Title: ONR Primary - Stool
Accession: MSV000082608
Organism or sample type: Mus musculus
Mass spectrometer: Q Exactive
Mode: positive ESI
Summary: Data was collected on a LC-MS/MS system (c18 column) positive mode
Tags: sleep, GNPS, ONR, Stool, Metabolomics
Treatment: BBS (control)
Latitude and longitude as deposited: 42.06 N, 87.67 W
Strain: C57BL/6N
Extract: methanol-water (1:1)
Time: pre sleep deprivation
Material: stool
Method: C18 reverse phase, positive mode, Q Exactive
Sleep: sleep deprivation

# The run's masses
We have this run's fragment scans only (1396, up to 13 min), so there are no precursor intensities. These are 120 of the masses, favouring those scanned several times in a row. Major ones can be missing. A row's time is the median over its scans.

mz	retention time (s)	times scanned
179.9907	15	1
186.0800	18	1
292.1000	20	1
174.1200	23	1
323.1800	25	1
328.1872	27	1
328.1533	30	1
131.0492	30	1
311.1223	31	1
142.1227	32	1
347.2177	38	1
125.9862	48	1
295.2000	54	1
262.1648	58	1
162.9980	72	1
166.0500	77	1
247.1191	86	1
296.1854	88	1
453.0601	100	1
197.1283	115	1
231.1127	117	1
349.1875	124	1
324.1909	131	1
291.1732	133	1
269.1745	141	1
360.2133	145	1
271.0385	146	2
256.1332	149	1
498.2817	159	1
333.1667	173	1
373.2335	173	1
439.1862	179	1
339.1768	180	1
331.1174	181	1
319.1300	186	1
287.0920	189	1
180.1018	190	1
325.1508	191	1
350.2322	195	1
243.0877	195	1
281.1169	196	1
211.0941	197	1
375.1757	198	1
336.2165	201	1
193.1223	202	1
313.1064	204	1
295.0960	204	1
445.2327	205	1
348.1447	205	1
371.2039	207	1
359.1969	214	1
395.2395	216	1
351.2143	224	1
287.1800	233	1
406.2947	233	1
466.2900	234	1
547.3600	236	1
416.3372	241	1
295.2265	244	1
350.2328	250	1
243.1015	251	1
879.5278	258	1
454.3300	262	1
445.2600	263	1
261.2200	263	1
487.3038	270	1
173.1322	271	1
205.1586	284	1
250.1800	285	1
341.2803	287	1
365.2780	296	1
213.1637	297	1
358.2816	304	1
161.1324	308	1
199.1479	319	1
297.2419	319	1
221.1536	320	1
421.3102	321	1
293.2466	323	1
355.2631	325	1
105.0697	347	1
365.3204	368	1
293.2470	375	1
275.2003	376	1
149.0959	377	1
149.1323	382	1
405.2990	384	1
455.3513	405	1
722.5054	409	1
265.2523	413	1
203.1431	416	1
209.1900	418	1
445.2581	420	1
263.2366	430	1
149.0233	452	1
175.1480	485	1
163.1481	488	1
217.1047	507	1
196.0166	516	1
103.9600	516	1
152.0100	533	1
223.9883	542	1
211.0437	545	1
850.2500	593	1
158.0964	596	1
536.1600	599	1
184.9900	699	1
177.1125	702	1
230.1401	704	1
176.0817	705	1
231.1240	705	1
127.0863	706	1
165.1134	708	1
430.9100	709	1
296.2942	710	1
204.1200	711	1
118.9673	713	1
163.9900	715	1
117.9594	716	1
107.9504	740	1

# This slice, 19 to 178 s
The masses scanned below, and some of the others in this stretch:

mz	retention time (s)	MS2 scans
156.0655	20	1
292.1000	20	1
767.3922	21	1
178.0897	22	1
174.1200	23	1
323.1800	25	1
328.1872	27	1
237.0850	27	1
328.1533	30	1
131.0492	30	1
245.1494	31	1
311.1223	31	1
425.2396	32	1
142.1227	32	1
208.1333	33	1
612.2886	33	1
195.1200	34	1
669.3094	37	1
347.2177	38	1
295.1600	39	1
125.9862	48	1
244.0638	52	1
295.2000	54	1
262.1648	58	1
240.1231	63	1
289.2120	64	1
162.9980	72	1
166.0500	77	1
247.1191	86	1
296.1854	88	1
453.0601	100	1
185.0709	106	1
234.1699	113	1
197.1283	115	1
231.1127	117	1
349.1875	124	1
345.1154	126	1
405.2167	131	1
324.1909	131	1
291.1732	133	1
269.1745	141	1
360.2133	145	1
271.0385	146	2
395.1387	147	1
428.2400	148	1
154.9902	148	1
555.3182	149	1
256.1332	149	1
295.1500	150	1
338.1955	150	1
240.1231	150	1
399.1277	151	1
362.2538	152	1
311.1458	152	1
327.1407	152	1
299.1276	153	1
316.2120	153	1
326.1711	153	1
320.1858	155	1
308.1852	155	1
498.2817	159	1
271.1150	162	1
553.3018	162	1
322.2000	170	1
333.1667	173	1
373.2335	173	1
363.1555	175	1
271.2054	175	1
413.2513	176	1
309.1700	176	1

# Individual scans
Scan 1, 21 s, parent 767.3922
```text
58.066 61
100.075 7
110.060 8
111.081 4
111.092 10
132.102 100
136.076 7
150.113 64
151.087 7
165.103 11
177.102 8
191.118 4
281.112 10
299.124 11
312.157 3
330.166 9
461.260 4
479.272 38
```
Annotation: By mass alone: 165.103 C9H13N2O+, 151.087 C8H11N2O+, 150.113 C6H16NO3+, 136.076 C8H10NO+, 132.102 C6H14NO2+, 111.092 C6H11N2+, 110.060 C6H8NO+, 100.075 C5H10NO+, 58.066 C3H8N+. No confident formula. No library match.

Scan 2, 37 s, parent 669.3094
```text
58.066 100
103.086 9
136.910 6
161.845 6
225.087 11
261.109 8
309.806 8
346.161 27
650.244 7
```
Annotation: By mass alone: 103.086 C4H11N2O+, 58.066 C3H8N+. No confident formula. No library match.

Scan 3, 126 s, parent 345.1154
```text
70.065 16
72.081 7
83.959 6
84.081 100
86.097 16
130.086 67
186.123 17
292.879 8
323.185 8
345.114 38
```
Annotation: By mass alone: 86.097 C5H12N+, 84.081 C5H10N+, 72.081 C4H10N+, 70.065 C4H8N+. No confident formula. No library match.

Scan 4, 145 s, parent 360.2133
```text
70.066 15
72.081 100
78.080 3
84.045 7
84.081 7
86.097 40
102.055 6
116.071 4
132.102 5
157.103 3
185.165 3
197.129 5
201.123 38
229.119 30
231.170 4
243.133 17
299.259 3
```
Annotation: Ion C16H30N3O6+, likely [M+H]+ of C16H29N3O6; structure open. Confidence 0.97.
Assigned peaks:
  243.133 C11H19N2O4+
  231.170 C11H23N2O3+
  229.119 C10H17N2O4+
  201.123 C9H17N2O3+
  197.129 C10H17N2O2+
  132.102 C6H14NO2+
  102.055 C4H8NO2+
  86.097 C5H12N+
  84.081 C5H10N+
  84.045 C4H6NO+
  72.081 C4H10N+
  70.066 C4H8N+
Possible structures for C16H29N3O6 [M+H]+ (probability):
  Val-Glu-Ile, CCC(C)C(NC(=O)C(CCC(=O)O)NC(=O)C(N)C(C)C)C(=O)O (7%)
  Glu-Val-Ile, CCC(C)C(NC(=O)C(NC(=O)C(N)CCC(=O)O)C(C)C)C(=O)O (3%)
  none of these (90%)

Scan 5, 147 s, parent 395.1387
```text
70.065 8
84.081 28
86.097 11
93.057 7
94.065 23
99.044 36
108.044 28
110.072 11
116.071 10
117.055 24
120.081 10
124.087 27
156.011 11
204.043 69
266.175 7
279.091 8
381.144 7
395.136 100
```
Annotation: Ion C17H23N4O5S+, likely [M+H]+ of C17H22N4O5S; structure open. This scan alone may not settle the call. Confidence 0.89.
Assigned peaks:
  395.136 precursor
  279.091 C12H15N4O2S+
  204.043 C6H10N3O3S+
  156.011 C6H6NO2S+
  124.087 C6H10N3+
  120.081 C8H10N+
  117.055 C5H9O3+
  116.071 C5H10NO2+
  110.072 C5H8N3+
  108.044 C6H6NO+
  99.044 C5H7O2+
  94.065 C6H8N+
  86.097 C5H12N+
  84.081 C5H10N+
  70.065 C4H8N+

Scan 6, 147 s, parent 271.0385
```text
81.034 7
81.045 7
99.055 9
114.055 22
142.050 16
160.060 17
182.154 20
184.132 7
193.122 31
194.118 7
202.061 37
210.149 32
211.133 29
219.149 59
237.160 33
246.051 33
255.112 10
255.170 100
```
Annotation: By mass alone: 142.050 C6H8NO3+, 114.055 C5H8NO2+, 99.055 C4H7N2O+, 81.045 C4H5N2+, 81.034 C5H5O+. No confident formula. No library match.

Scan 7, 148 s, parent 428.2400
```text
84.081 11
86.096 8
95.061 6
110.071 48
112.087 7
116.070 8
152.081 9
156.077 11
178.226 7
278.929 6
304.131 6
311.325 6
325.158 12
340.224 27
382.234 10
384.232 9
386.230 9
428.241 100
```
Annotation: Neutral losses: C2H2O to 386.230, CH2O2 to 382.234. By mass alone: 116.070 C5H10NO2+, 112.087 C5H10N3+, 110.071 C5H8N3+, 95.061 C5H7N2+, 86.096 C5H12N+, 84.081 C5H10N+. Tentative formulas, best first: C21H30N7O3+ 0.17. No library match.

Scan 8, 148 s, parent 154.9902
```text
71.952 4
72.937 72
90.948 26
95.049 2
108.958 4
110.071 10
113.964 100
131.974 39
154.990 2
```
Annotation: Reads as inorganic or metal-containing ion. Confidence 0.80.

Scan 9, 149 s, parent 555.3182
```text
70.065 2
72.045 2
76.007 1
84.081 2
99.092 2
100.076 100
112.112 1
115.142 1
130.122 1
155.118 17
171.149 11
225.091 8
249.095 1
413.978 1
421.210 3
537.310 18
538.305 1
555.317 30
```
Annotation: Best ion formula, uncertain: C30H43N4O6+. This scan alone may not settle the call. Confidence 0.69.
Assigned peaks:
  555.317 precursor
  225.091 C15H13O2+
  171.149 C9H19N2O+
  155.118 C8H15N2O+
  100.076 C5H10NO+

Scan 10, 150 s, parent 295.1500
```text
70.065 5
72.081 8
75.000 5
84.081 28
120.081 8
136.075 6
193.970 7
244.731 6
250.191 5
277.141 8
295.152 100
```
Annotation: Tentative formulas, best first: C11H23N2O7+ 0.57. If right, neutral C11H22N2O7, [M+H]+. If C11H23N2O7+: assigned ions: 136.075 C8H10NO+, 120.081 C8H10N+, 84.081 C5H10N+, 72.081 C4H10N+, 70.065 C4H8N+. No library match.

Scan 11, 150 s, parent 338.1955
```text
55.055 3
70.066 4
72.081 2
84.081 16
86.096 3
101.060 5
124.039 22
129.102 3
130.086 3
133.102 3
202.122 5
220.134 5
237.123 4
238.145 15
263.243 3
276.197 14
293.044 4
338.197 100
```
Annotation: Best ion formula, uncertain: C18H28NO5+. This scan alone may not settle the call. Confidence 0.69.
Assigned peaks:
  338.197 precursor
  276.197 C17H26NO2+ (loss of CH2O3)
  238.145 C13H20NO3+
  202.122 C13H16NO+
  133.102 C10H13+
  130.086 C6H12NO2+
  124.039 C6H6NO2+
  101.060 C5H9O2+
  86.096 C5H12N+
  84.081 C5H10N+
  72.081 C4H10N+
  70.066 C4H8N+
  55.055 C4H7+
Possible structures for C18H27NO5 [M+H]+ (probability):
  Neosarranicine, CC=C(C)C(=O)OC1CCN2CCC(COC(=O)C(=CC)CO)C12 (14%)
  3,6-tigloyloxy-7-hydroxytropane, CC=C(C)C(=O)OC1CC2C(O)C(OC(=O)C(C)=CC)C(C1)N2C (6%)
  none of these (80%)

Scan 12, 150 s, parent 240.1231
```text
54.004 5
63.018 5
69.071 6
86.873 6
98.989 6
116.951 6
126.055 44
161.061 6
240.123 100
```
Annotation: Ion C12H18NO4+, likely [M+H]+ of C12H17NO4; structure open. This scan alone may not settle the call. Confidence 0.93.
Assigned peaks:
  240.123 precursor
  126.055 C6H8NO2+
  69.071 C5H9+
Possible structures for C12H17NO4 [M+H]+ (probability):
  Cc1c(O)c(=O)ccn1C(CC(C)C)C(=O)O (12%)
  Cc1cc(O)cc(=O)n1C(CC(C)C)C(=O)O (9%)
  CCC(C)C(C(=O)O)n1ccc(=O)c(O)c1C (4%)
  none of these (75%)

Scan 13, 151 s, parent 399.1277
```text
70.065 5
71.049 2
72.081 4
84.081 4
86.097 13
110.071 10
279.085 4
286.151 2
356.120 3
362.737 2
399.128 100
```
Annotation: [M+Na]+ of C17H20N4O6, probably Riboflavin, Cc1cc2nc3c(=O)[nH]c(=O)nc-3n(CC(O)C(O)C(O)CO)c2cc1C. Confidence 0.79.
Assigned peaks:
  399.128 precursor
  110.071 C5H8N3+
  86.097 C5H12N+
  84.081 C5H10N+
  72.081 C4H10N+
  71.049 C4H7O+
  70.065 C4H8N+
Possible structures for C17H20N4O6 [M+Na]+ (probability):
  Riboflavin, Cc1cc2nc3c(=O)[nH]c(=O)nc-3n(CC(O)C(O)C(O)CO)c2cc1C (79%)
  none of these (21%)

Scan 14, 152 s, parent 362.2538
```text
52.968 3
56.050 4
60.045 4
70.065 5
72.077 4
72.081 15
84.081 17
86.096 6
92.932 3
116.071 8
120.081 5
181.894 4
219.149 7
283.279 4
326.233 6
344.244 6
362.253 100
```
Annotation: Best ion formula, uncertain: C18H36NO6+. The call may need more than this one scan. Confidence 0.66.
Assigned peaks:
  362.253 precursor
  344.244 C18H34NO5+ (loss of H2O)
  326.233 C18H32NO4+ (loss of 2 H2O)

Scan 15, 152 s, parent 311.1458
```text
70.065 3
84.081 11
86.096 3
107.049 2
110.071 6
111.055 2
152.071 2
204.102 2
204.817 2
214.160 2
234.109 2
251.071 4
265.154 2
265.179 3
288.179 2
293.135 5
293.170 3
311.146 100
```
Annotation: Neutral losses: H2O to 293.135. Tentative formulas, best first: C12H19N6O4+ 0.54. If right, neutral C12H18N6O4, [M+H]+. If C12H19N6O4+: assigned product ions: 293.135 C12H17N6O3+, 152.071 C8H10NO2+, 111.055 C5H7N2O+, 110.071 C5H8N3+, 107.049 C7H7O+, 86.096 C5H12N+, 84.081 C5H10N+, 70.065 C4H8N+. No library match.

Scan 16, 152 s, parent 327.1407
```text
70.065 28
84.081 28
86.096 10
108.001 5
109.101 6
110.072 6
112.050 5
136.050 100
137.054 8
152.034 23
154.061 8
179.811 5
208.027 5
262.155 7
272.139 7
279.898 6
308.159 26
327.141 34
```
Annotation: By mass alone: 154.061 C6H8N3O2+, 109.101 C8H13+, 86.096 C5H12N+, 84.081 C5H10N+, 70.065 C4H8N+. Tentative formulas, best first: C12H19N6O5+ 0.21. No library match.

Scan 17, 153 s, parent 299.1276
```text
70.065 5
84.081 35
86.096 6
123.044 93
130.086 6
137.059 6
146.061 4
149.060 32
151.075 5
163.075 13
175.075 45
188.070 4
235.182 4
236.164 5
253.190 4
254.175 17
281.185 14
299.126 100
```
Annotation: By mass alone: 130.086 C6H12NO2+, 123.044 C7H7O2+, 86.096 C5H12N+, 84.081 C5H10N+. No confident formula. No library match.

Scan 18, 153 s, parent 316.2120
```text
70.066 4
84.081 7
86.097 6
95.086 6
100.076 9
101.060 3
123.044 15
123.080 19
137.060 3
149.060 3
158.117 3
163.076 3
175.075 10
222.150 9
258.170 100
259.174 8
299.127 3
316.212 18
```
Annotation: Best ion formula, uncertain: C16H30NO5+. Confidence 0.66.
Assigned peaks:
  316.212 precursor
  258.170 C13H24NO4+ (loss of C3H6O)
  123.080 C8H11O+
  123.044 C7H7O2+
  100.076 C5H10NO+
  95.086 C7H11+
  86.097 C5H12N+
  84.081 C5H10N+

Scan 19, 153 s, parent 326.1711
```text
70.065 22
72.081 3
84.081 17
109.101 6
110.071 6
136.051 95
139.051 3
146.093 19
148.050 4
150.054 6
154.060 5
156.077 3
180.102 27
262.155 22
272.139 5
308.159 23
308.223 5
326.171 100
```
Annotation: Ion C15H24N3O5+, likely [M+H]+ of C15H23N3O5; structure open. Confidence 0.81.
Assigned peaks:
  326.171 precursor
  272.139 C15H18N3O2+ (loss of 3 H2O)
  262.155 C14H20N3O2+ (loss of CH2O2 + H2O)
  180.102 C10H14NO2+
  154.060 C6H8N3O2+
  150.054 C8H8NO2+
  146.093 C5H12N3O2+
  136.051 C6H6N3O+
  110.071 C5H8N3+
  109.101 C8H13+
  84.081 C5H10N+
  70.065 C4H8N+
Possible structures for C15H23N3O5 [M+H]+ (probability):
  O=C(O)CCCCCCCC(=O)NC(Cc1cnc[nH]1)C(=O)O (in silico) (17%)
  none of these (83%)

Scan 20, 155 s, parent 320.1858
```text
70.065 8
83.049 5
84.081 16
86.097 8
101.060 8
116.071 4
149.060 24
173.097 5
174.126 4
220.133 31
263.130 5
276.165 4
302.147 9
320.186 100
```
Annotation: The ion is C18H26NO4+. Confidence 0.99.
Assigned peaks:
  320.186 precursor
  220.133 C13H18NO2+
  173.097 C12H13O+
  149.060 C9H9O2+
  116.071 C5H10NO2+
  101.060 C5H9O2+
  86.097 C5H12N+
  84.081 C5H10N+
  83.049 C5H7O+
  70.065 C4H8N+

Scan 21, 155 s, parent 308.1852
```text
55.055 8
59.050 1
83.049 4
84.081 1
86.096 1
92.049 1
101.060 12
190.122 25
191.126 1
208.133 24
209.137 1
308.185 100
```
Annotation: Best ion formula, uncertain: C17H26NO4+. Confidence 0.77.
Assigned peaks:
  308.185 precursor
  208.133 C12H18NO2+
  190.122 C12H16NO+
  101.060 C5H9O2+
  86.096 C5H12N+
  83.049 C5H7O+
  59.050 C3H7O+
  55.055 C4H7+

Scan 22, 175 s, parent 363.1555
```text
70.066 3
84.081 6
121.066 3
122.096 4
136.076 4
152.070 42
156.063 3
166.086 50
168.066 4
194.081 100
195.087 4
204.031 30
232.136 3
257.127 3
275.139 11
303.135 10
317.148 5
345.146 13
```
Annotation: Best ion formula, uncertain: C18H23N2O6+. Confidence 0.50.
Assigned peaks:
  345.146 C18H21N2O5+ (loss of H2O)
  317.148 C17H21N2O4+ (loss of CH2O2)
  303.135 C16H19N2O4+ (loss of C2H4O2)
  275.139 C15H19N2O3+ (loss of C3H4O3)
  194.081 C10H12NO3+
  166.086 C9H12NO2+
  152.070 C8H10NO2+
  122.096 C8H12N+
  84.081 C5H10N+

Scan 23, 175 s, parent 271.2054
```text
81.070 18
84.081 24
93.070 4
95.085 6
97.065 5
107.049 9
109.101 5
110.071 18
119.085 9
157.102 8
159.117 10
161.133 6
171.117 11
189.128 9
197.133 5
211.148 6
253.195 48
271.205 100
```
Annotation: Neutral losses: H2O to 253.195. By mass alone: 171.117 C13H15+, 161.133 C12H17+, 159.117 C12H15+, 157.102 C12H13+, 119.085 C9H11+, 109.101 C8H13+, 97.065 C6H9O+, 95.085 C7H11+, 93.070 C7H9+, 81.070 C6H9+. No confident formula. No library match.

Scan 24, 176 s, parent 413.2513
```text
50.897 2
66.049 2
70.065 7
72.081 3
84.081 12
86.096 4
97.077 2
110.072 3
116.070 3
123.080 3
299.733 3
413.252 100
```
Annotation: By mass alone: 97.077 C5H9N2+, 86.096 C5H12N+, 84.081 C5H10N+, 72.081 C4H10N+, 70.065 C4H8N+. No confident formula. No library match.

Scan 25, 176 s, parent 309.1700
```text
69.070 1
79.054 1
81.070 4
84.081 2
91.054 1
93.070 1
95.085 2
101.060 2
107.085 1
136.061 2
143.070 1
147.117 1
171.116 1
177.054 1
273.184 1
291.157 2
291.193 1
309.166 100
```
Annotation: Neutral losses: C6H10O5 to 147.117. By mass alone: 171.116 C13H15+, 147.117 C11H15+, 107.085 C8H11+, 101.060 C5H9O2+, 95.085 C7H11+, 93.070 C7H9+, 91.054 C7H7+, 84.081 C5H10N+, 81.070 C6H9+, 79.054 C6H7+, 69.070 C5H9+. No confident formula. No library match.

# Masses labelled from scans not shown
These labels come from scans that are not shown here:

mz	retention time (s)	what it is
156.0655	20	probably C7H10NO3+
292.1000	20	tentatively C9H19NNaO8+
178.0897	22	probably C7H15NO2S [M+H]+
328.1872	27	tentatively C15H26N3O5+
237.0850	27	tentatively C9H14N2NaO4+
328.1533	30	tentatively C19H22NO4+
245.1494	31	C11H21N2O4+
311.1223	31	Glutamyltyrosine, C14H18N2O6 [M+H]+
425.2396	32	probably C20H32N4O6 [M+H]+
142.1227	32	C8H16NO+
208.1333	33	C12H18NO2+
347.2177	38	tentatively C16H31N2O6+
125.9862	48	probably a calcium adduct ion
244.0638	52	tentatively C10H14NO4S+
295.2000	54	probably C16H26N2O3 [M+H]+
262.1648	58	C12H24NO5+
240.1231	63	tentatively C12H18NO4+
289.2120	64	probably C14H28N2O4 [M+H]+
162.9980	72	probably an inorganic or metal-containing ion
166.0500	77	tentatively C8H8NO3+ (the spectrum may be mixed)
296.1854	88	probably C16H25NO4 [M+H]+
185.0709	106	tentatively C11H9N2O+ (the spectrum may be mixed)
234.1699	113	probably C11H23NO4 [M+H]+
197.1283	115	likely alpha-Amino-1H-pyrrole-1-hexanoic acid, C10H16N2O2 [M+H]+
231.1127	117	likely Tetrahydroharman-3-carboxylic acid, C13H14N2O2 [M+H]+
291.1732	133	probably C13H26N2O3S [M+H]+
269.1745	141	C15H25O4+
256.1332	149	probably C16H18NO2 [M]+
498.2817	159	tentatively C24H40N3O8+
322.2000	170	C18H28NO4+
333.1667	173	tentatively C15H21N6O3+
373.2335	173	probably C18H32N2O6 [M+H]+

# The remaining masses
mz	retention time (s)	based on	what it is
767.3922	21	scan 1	unlabelled
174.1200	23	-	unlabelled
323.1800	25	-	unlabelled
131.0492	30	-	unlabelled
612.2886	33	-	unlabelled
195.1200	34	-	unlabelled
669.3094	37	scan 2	unlabelled
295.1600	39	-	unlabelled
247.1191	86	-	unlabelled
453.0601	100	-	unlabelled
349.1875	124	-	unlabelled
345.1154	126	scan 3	unlabelled
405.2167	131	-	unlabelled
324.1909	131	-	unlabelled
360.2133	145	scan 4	probably C16H29N3O6 [M+H]+
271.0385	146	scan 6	unlabelled
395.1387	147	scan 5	probably C17H22N4O5S [M+H]+
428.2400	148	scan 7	unlabelled
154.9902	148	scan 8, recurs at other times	probably an inorganic or metal-containing ion (perhaps background, or a peak's tail)
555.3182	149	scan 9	tentatively C30H43N4O6+
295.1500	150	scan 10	unlabelled
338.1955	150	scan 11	tentatively C18H28NO5+
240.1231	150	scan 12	probably C12H17NO4 [M+H]+
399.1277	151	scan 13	likely Riboflavin, C17H20N4O6 [M+Na]+
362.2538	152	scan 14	tentatively C18H36NO6+
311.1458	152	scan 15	unlabelled
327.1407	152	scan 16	unlabelled
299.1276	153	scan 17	unlabelled
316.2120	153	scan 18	tentatively C16H30NO5+
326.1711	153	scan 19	probably C15H23N3O5 [M+H]+
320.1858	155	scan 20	C18H26NO4+
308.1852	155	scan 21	tentatively C17H26NO4+
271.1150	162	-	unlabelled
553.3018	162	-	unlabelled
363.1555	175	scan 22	tentatively C18H23N2O6+
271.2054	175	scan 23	unlabelled
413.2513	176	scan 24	unlabelled
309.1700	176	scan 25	unlabelled